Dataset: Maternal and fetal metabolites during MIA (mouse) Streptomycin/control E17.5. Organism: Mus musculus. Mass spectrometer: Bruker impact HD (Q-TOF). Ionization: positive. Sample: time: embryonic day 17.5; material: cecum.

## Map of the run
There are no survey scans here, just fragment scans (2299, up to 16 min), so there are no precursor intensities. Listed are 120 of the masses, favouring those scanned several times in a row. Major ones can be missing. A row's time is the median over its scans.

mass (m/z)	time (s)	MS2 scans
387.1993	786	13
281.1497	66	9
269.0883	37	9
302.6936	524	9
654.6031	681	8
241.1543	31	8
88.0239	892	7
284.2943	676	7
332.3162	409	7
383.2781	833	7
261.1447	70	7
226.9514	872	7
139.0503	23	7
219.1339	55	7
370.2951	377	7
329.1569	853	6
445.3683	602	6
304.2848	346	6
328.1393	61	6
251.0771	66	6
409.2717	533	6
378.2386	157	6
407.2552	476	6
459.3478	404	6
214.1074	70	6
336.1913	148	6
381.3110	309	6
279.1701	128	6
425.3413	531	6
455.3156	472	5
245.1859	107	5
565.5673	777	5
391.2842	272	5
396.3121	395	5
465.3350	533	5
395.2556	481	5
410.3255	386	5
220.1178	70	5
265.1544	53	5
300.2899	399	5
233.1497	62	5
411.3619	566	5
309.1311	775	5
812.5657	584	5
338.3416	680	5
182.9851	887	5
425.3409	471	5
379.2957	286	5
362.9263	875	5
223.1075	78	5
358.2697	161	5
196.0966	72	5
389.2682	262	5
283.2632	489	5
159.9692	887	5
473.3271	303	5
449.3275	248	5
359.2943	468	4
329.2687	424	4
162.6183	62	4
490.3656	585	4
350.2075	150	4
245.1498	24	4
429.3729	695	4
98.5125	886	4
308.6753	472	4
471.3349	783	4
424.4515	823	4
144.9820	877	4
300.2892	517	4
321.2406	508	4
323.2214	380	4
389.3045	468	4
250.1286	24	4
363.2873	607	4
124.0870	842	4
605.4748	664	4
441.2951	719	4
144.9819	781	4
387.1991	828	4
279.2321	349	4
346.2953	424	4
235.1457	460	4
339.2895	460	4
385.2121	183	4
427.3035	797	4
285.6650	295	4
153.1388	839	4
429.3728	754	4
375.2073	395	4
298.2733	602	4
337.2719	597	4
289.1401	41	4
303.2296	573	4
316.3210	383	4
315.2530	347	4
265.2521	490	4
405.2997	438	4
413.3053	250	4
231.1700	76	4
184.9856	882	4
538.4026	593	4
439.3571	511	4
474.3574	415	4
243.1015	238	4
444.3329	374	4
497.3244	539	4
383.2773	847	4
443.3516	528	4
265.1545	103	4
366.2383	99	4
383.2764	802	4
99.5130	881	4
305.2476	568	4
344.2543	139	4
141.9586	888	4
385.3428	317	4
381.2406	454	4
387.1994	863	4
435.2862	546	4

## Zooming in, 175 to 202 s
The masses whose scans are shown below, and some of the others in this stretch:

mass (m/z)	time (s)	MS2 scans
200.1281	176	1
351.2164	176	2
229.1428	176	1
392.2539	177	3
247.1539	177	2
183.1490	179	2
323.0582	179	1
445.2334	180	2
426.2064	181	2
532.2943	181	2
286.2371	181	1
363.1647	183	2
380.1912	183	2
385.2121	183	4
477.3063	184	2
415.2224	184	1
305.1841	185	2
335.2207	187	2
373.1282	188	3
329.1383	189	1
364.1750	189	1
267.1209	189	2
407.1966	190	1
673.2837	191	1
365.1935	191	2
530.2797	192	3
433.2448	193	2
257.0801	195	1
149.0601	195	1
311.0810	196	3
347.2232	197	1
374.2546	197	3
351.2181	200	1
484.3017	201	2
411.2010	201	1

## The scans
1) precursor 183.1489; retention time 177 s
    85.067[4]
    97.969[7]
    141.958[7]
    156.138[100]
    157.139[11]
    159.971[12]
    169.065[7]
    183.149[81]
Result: Likely formula C10H18N2O ([M+H]+, ion C10H19N2O+). This scan alone may not settle the call.
Assigned peaks: 183.149 = C10H19N2O+ (precursor) | 156.138 = C9H18NO+ (HCN lost)

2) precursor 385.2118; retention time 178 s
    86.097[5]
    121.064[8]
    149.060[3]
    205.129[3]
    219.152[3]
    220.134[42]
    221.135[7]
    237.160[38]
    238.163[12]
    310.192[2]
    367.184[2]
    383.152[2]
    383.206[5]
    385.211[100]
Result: Ion formula C22H29N2O4+; adduct and structure open.
Assigned peaks: 385.211 = C22H29N2O4+ (precursor) | 237.160 = C13H21N2O2+ | 220.134 = C13H18NO2+ | 149.060 = C9H9O2+ | 121.064 = C8H9O+ | 86.097 = C5H12N+

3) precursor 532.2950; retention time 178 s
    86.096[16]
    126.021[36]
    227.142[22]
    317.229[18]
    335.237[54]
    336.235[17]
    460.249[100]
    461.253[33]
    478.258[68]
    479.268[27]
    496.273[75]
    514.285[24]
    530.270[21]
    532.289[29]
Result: Likely formula C26H45NO8S ([M+H]+, ion C26H46NO8S+).
Assigned peaks: 532.289 = C26H46NO8S+ (precursor) | 514.285 = C26H44NO7S+ (H2O lost) | 496.273 = C26H42NO6S+ (2 H2O lost) | 479.268 = C23H43O8S+ (C3H3N lost) | 336.235 = C20H34NOS+ | 335.237 = C24H31O+ | 227.142 = C16H19O+ | 126.021 = C2H8NO3S+ | 86.096 = C5H12N+

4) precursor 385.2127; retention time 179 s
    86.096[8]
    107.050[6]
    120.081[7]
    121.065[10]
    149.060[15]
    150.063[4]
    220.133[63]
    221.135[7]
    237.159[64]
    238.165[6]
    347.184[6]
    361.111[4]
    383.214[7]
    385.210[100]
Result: Ion formula C22H29N2O4+; adduct and structure open.
Assigned peaks: 385.210 = C22H29N2O4+ (precursor) | 237.159 = C13H21N2O2+ | 220.133 = C13H18NO2+ | 149.060 = C9H9O2+ | 121.065 = C8H9O+ | 120.081 = C8H10N+ | 107.050 = C7H7O+ | 86.096 = C5H12N+

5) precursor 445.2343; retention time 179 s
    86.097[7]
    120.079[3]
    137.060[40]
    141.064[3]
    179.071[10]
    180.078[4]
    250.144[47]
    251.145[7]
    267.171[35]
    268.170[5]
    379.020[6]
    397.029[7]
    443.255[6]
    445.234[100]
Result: Tentatively JBIR-94, COc1cc(CCC(=O)NCCCCNC(=O)CCc2ccc(O)c(OC)c2)ccc1O (C24H32N2O6, [M+H]+).
Ranked candidates for C24H32N2O6 [M+H]+: JBIR-94, COc1cc(CCC(=O)NCCCCNC(=O)CCc2ccc(O)c(OC)c2)ccc1O (0.57) | COc1ccc(CCC(=O)NCCCCNC(=O)CCc2ccc(OC)c(O)c2)cc1O (in silico) (0.03) | not listed (0.40)
Assigned peaks: 445.234 = C24H33N2O6+ (precursor) | 268.170 = C18H22NO+ | 267.171 = C14H23N2O3+ | 250.144 = C14H20NO3+ | 179.071 = C10H11O3+ | 137.060 = C8H9O2+ | 86.097 = C5H12N+

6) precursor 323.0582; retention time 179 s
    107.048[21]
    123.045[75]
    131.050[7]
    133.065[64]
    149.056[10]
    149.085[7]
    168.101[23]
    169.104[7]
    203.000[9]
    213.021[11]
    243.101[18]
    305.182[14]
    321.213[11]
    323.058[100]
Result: Likely formula C15H14O6S ([M+H]+, ion C15H15O6S+).
Ranked candidates for C15H14O6S [M+H]+: O=S(=O)(O)Oc1ccc(C2COc3cc(O)ccc3C2)cc1 (0.38) | not listed (0.62)
Assigned peaks: 323.058 = C15H15O6S+ (precursor) | 243.101 = C15H15O3+ (SO3 lost) | 213.021 = C9H9O4S+ | 203.000 = C7H7O5S+ | 133.065 = C9H9O+ | 131.050 = C9H7O+ | 123.045 = C7H7O2+

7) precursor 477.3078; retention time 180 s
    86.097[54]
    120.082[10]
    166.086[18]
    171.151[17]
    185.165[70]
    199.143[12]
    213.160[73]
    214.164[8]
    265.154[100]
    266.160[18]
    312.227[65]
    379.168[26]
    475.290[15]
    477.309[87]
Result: Likely formula C25H40N4O5 ([M+H]+, ion C25H41N4O5+).
Ranked candidates for C25H40N4O5 [M+H]+: CC(C)CC(N)C(=O)NC(C(=O)NC(C(=O)NC(Cc1ccccc1)C(=O)O)C(C)C)C(C)C (in silico) (0.11) | CCC(C)C(N)C(=O)NC(C(=O)NC(C(=O)NC(Cc1ccccc1)C(=O)O)C(C)C)C(C)C (in silico) (0.07) | not listed (0.82)
Assigned peaks: 477.309 = C25H41N4O5+ (precursor) | 312.227 = C16H30N3O3+ | 265.154 = C14H21N2O3+ | 213.160 = C11H21N2O2+ | 199.143 = C10H19N2O2+ | 185.165 = C10H21N2O+ | 171.151 = C9H19N2O+ | 166.086 = C9H12NO2+ | 86.097 = C5H12N+

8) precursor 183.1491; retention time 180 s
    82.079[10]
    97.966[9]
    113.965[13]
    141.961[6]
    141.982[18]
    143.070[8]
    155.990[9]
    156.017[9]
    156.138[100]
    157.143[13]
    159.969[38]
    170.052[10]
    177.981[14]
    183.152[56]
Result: Neutral losses: HCN to 156.138. No confident formula. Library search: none.

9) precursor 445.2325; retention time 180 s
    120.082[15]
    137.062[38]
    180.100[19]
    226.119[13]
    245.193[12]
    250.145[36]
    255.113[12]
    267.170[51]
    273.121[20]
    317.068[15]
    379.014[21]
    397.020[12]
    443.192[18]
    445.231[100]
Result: Ion formula C24H33N2O6+; adduct and structure open. This scan alone may not settle the call.

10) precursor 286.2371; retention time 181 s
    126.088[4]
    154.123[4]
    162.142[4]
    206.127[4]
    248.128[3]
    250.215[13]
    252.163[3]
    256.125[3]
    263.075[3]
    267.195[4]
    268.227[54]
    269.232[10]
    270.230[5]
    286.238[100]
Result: Likely formula C16H31NO3 ([M+H]+, ion C16H32NO3+).
Assigned peaks: 286.238 = C16H32NO3+ (precursor) | 268.227 = C16H30NO2+ (H2O lost) | 250.215 = C16H28NO+ (2 H2O lost) | 154.123 = C9H16NO+

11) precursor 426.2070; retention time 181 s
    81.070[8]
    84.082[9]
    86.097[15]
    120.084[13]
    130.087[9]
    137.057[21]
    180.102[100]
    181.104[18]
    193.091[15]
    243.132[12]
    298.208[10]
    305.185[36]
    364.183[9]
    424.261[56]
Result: Fragments with one fitting formula: 86.097 C5H12N+, 84.082 C5H10N+, 81.070 C6H9+. No confident formula. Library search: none.

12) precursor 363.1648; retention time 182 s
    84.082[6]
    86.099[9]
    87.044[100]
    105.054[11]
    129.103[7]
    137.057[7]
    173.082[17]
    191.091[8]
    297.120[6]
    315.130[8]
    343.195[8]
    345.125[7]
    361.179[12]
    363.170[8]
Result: Likely formula C16H26O9 ([M+H]+, ion C16H27O9+).
Ranked candidates for C16H26O9 [M+H]+: CC(O)CC(=O)OC(C)CC(=O)OC(C)CC(=O)OC(C)CC(=O)O (0.48) | not listed (0.52)
Assigned peaks: 297.120 = C11H21O9+ (C5H6 lost) | 191.091 = C8H15O5+ | 173.082 = C8H13O4+ | 105.054 = C4H9O3+ | 87.044 = C4H7O2+

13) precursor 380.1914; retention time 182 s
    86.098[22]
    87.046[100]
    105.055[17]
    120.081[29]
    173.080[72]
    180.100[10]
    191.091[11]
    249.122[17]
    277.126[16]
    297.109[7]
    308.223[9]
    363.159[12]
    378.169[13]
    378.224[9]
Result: Comes out with scan 12, and the two masses fit one molecule, C16H26O9, as [M+H]+ there and [M+NH4]+ here. The ion is then C16H30NO9+.
Assigned peaks: 277.126 = C12H21O7+ | 191.091 = C8H15O5+ | 173.080 = C8H13O4+ | 120.081 = C8H10N+ | 105.055 = C4H9O3+

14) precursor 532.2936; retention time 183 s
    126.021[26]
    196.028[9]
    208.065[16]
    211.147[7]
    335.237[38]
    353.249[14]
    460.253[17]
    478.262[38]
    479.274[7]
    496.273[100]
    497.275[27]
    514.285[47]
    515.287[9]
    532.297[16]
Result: Likely formula C26H45NO8S ([M+H]+, ion C26H46NO8S+).
Assigned peaks: 532.297 = C26H46NO8S+ (precursor) | 514.285 = C26H44NO7S+ (H2O lost) | 496.273 = C26H42NO6S+ (2 H2O lost) | 478.262 = C26H40NO5S+ (3 H2O lost) | 460.253 = C26H38NO4S+ | 335.237 = C24H31O+ | 211.147 = C16H19+ | 208.065 = C7H14NO4S+ | 196.028 = C5H10NO5S+ | 126.021 = C2H8NO3S+

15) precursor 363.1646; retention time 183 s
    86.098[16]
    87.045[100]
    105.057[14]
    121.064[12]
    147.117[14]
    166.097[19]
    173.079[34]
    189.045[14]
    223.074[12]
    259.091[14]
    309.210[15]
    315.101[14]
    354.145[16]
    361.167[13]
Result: Fragments with one fitting formula: 147.117 C11H15+, 87.045 C4H7O2+. No confident formula. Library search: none.

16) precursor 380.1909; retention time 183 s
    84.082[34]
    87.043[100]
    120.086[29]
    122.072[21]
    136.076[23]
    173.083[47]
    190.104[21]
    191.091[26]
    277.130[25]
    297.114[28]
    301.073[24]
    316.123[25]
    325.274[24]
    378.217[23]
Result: Appears at about the same time as scan 12, and the two masses fit one molecule, C16H26O9, as [M+H]+ there and [M+NH4]+ here. That would make the ion C16H30NO9+.

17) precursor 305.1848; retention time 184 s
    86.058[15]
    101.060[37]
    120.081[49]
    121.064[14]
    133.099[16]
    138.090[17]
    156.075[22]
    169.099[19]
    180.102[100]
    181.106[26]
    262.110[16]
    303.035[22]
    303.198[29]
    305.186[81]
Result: Ion formula probably C17H25N2O3+. This scan alone may not settle the call.

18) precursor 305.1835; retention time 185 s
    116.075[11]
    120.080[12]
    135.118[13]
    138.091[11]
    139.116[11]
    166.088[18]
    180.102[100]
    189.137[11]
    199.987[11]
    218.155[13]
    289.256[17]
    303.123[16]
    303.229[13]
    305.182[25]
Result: Likely formula C17H24N2O3 ([M+H]+, ion C17H25N2O3+). This scan alone may not settle the call.
Assigned peaks: 218.155 = C14H20NO+ (C3H5NO2 lost) | 180.102 = C10H14NO2+ | 166.088 = C9H12NO2+ | 138.091 = C8H12NO+ | 135.118 = C10H15+ | 120.080 = C8H10N+

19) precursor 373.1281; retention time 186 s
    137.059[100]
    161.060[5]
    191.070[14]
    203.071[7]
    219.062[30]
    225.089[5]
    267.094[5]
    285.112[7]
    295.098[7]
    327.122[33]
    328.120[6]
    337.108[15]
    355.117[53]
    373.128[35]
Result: Likely formula C20H20O7 ([M+H]+, ion C20H21O7+).
Assigned peaks: 373.128 = C20H21O7+ (precursor) | 355.117 = C20H19O6+ (H2O lost) | 337.108 = C20H17O5+ (2 H2O lost) | 327.122 = C19H19O5+ (CH2O2 lost) | 295.098 = C18H15O4+ (C2H6O3 lost) | 285.112 = C17H17O4+ (C3H4O3 lost) | 203.071 = C12H11O3+ | 191.070 = C11H11O3+ | 161.060 = C10H9O2+ | 137.059 = C8H9O2+

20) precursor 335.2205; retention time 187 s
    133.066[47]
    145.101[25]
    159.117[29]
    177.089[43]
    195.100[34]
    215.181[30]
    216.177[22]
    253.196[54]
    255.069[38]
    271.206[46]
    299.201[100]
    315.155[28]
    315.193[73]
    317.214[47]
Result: Likely formula C20H30O4 ([M+H]+, ion C20H31O4+).

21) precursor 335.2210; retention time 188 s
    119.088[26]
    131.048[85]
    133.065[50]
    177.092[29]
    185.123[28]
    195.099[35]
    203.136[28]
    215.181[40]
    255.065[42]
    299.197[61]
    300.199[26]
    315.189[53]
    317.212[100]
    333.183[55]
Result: Likely formula C20H30O4 ([M+H]+, ion C20H31O4+). Some main peaks are unassigned, so the spectrum may be mixed.

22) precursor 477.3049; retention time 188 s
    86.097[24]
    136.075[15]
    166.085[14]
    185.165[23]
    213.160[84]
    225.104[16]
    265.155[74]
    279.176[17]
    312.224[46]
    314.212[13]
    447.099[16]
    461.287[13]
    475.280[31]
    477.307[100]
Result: Likely formula C25H40N4O5 ([M+H]+, ion C25H41N4O5+). This scan alone may not settle the call.
Ranked candidates for C25H40N4O5 [M+H]+: CC(C)CC(N)C(=O)NC(C(=O)NC(C(=O)NC(Cc1ccccc1)C(=O)O)C(C)C)C(C)C (in silico) (0.08) | CCC(C)C(N)C(=O)NC(C(=O)NC(C(=O)NC(Cc1ccccc1)C(=O)O)C(C)C)C(C)C (in silico) (0.05) | not listed (0.87)
Assigned peaks: 477.307 = C25H41N4O5+ (precursor) | 314.212 = C20H28NO2+ | 265.155 = C14H21N2O3+ | 225.104 = C14H13N2O+ | 213.160 = C11H21N2O2+ | 185.165 = C10H21N2O+ | 136.075 = C8H10NO+ | 86.097 = C5H12N+

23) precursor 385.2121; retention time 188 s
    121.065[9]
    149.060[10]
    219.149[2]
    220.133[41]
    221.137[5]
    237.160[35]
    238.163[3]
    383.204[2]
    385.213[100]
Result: Ion formula C22H29N2O4+; adduct and structure open.
Assigned peaks: 385.213 = C22H29N2O4+ (precursor) | 237.160 = C13H21N2O2+ | 220.133 = C13H18NO2+ | 219.149 = C13H19N2O+ | 149.060 = C9H9O2+ | 121.065 = C8H9O+

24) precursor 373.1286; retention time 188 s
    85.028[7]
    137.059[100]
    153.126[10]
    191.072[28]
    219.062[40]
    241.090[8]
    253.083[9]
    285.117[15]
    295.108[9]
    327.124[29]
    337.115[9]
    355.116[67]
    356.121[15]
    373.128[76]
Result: Likely formula C20H20O7 ([M+H]+, ion C20H21O7+).
Assigned peaks: 373.128 = C20H21O7+ (precursor) | 355.116 = C20H19O6+ (H2O lost) | 327.124 = C19H19O5+ (CH2O2 lost) | 191.072 = C11H11O3+ | 137.059 = C8H9O2+ | 85.028 = C4H5O2+

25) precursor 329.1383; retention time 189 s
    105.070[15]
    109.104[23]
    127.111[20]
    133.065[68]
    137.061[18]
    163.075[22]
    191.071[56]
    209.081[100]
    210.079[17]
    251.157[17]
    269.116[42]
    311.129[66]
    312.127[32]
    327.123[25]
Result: Ion formula C19H21O5+; adduct and structure open.
Assigned peaks: 311.129 = C19H19O4+ (H2O lost) | 269.116 = C17H17O3+ (C2H4O2 lost) | 209.081 = C11H13O4+ | 191.071 = C11H11O3+ | 163.075 = C10H11O2+ | 137.061 = C8H9O2+ | 133.065 = C9H9O+ | 127.111 = C8H15O+ | 105.070 = C8H9+

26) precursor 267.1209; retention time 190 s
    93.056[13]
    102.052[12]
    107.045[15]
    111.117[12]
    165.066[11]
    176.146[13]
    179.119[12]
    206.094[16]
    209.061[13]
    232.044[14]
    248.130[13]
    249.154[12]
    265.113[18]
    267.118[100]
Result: Ion formula probably C12H20NaO5+. The call may need more than this one scan.

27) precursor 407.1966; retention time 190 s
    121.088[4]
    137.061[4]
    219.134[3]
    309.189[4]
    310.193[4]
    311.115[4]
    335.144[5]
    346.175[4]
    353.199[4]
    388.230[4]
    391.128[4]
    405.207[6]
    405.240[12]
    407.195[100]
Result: Ion formula C22H28N2NaO4+; adduct and structure open. This ion alone may not settle the call.

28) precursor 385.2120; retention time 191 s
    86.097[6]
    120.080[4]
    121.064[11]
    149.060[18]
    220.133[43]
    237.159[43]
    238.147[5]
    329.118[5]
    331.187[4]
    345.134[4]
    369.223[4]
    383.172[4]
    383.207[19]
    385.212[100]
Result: Ion formula probably C22H29N2O4+.
Assigned peaks: 237.159 = C13H21N2O2+ | 220.133 = C13H18NO2+ | 149.060 = C9H9O2+ | 121.064 = C8H9O+ | 120.080 = C8H10N+ | 86.097 = C5H12N+

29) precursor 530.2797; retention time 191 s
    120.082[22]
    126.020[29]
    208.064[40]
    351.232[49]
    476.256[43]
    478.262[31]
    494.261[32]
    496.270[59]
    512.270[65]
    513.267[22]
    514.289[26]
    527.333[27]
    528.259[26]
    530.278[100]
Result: Ion formula probably C26H44NO8S+. Class: Steroids and steroid derivatives.
Ranked candidates for C26H43NO8S [M+H]+: CC(C=CC(=O)NCCS(=O)(=O)O)C1CCC2C3C(O)C(O)C4CC(O)CCC4(C)C3CC(O)C12C (0.19) | CC(CCC(=O)NCCS(=O)(=O)O)C1CCC2C3C(O)C(O)C4CC(=O)CCC4(C)C3CC(O)C12C (0.05) | not listed (0.76)
Assigned peaks: 530.278 = C26H44NO8S+ (precursor) | 512.270 = C26H42NO7S+ (H2O lost) | 494.261 = C26H40NO6S+ (2 H2O lost) | 351.232 = C24H31O2+ | 208.064 = C7H14NO4S+ | 120.082 = C8H10N+

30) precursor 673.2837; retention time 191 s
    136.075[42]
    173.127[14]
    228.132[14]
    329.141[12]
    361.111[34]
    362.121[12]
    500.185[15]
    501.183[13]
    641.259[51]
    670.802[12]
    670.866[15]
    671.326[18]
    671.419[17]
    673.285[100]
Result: Neutral losses: CH4O to 641.259. No confident formula. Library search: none.

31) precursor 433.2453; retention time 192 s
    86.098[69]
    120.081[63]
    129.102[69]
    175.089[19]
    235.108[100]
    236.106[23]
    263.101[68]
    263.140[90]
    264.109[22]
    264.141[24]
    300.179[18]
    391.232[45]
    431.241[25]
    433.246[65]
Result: Ion formula probably C22H33N4O5+. The call may need more than this one scan.
Assigned peaks: 433.246 = C22H33N4O5+ (precursor) | 391.232 = C20H31N4O4+ (C2H2O lost) | 300.179 = C15H26NO5+ | 263.140 = C14H19N2O3+ | 263.101 = C13H15N2O4+ | 235.108 = C12H15N2O3+ | 129.102 = C6H13N2O+ | 120.081 = C8H10N+ | 86.098 = C5H12N+

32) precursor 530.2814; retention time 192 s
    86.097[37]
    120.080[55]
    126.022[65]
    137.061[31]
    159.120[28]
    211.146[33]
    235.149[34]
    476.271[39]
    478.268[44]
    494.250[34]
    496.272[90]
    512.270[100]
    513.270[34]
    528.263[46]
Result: Neutral losses: H2O to 512.270. Fragments with one fitting formula: 120.080 C8H10N+, 86.097 C5H12N+. No confident formula. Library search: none.

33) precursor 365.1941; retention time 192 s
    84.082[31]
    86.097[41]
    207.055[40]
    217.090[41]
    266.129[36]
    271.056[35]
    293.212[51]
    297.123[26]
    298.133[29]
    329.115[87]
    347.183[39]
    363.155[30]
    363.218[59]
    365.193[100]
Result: Neutral losses: H2O to 347.183. Fragments with one fitting formula: 86.097 C5H12N+, 84.082 C5H10N+. No confident formula. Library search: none.

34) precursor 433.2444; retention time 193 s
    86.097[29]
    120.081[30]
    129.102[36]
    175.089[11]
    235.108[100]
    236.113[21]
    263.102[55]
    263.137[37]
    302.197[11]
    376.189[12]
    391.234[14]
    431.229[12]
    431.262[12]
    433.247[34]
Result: Neutral losses: C2H2O to 391.234. Fragments with one fitting formula: 120.081 C8H10N+, 86.097 C5H12N+. No confident formula. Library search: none.

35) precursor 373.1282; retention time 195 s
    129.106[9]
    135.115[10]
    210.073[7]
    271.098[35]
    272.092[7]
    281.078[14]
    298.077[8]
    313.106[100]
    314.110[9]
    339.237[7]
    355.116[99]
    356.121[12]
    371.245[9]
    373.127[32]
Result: Likely formula C20H20O7 ([M+H]+, ion C20H21O7+). This scan alone may not settle the call.
Assigned peaks: 373.127 = C20H21O7+ (precursor) | 355.116 = C20H19O6+ (H2O lost) | 313.106 = C18H17O5+ (C2H4O2 lost) | 271.098 = C16H15O4+

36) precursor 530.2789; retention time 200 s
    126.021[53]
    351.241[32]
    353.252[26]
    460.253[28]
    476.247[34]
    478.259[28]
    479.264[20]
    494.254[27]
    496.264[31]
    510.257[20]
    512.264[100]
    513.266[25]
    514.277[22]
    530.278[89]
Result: Ion formula probably C26H44NO8S+.
Assigned peaks: 530.278 = C26H44NO8S+ (precursor) | 512.264 = C26H42NO7S+ (H2O lost) | 494.254 = C26H40NO6S+ (2 H2O lost) | 476.247 = C26H38NO5S+ (3 H2O lost) | 126.021 = C2H8NO3S+

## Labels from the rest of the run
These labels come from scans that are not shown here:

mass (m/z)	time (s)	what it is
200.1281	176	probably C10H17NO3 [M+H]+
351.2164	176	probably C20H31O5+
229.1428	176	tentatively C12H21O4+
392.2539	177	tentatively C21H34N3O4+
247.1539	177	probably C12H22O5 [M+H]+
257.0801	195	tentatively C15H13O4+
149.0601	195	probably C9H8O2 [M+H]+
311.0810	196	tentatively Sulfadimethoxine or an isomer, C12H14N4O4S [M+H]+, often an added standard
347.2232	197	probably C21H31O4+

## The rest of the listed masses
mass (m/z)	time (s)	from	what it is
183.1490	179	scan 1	probably C10H18N2O [M+H]+
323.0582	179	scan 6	probably C15H14O6S [M+H]+
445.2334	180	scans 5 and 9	tentatively JBIR-94, C24H32N2O6 [M+H]+
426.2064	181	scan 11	not assigned
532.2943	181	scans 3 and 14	probably C26H45NO8S [M+H]+
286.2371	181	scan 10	probably C16H31NO3 [M+H]+
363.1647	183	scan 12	probably C16H26O9 [M+H]+
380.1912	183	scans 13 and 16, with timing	probably [M+NH4]+ of the molecule that gives 363.1647 (C16H26O9)
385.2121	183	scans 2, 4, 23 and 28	C22H29N2O4+
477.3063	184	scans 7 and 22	probably C25H40N4O5 [M+H]+
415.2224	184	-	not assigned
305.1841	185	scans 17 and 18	probably C17H24N2O3 [M+H]+
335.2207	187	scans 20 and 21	probably C20H30O4 [M+H]+
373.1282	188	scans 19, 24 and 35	probably C20H20O7 [M+H]+
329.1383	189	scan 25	C19H21O5+
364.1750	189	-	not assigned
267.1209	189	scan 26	tentatively C12H20NaO5+
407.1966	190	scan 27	probably C22H28N2NaO4+
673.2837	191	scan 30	not assigned
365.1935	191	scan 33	not assigned
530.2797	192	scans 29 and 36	tentatively C26H44NO8S+
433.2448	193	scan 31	tentatively C22H33N4O5+
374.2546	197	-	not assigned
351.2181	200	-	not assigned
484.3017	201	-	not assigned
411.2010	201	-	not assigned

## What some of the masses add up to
- At 183 s, 2 masses probably come from one molecule, C16H26O9: 363.1647 [M+H]+ and 380.1912 [M+NH4]+.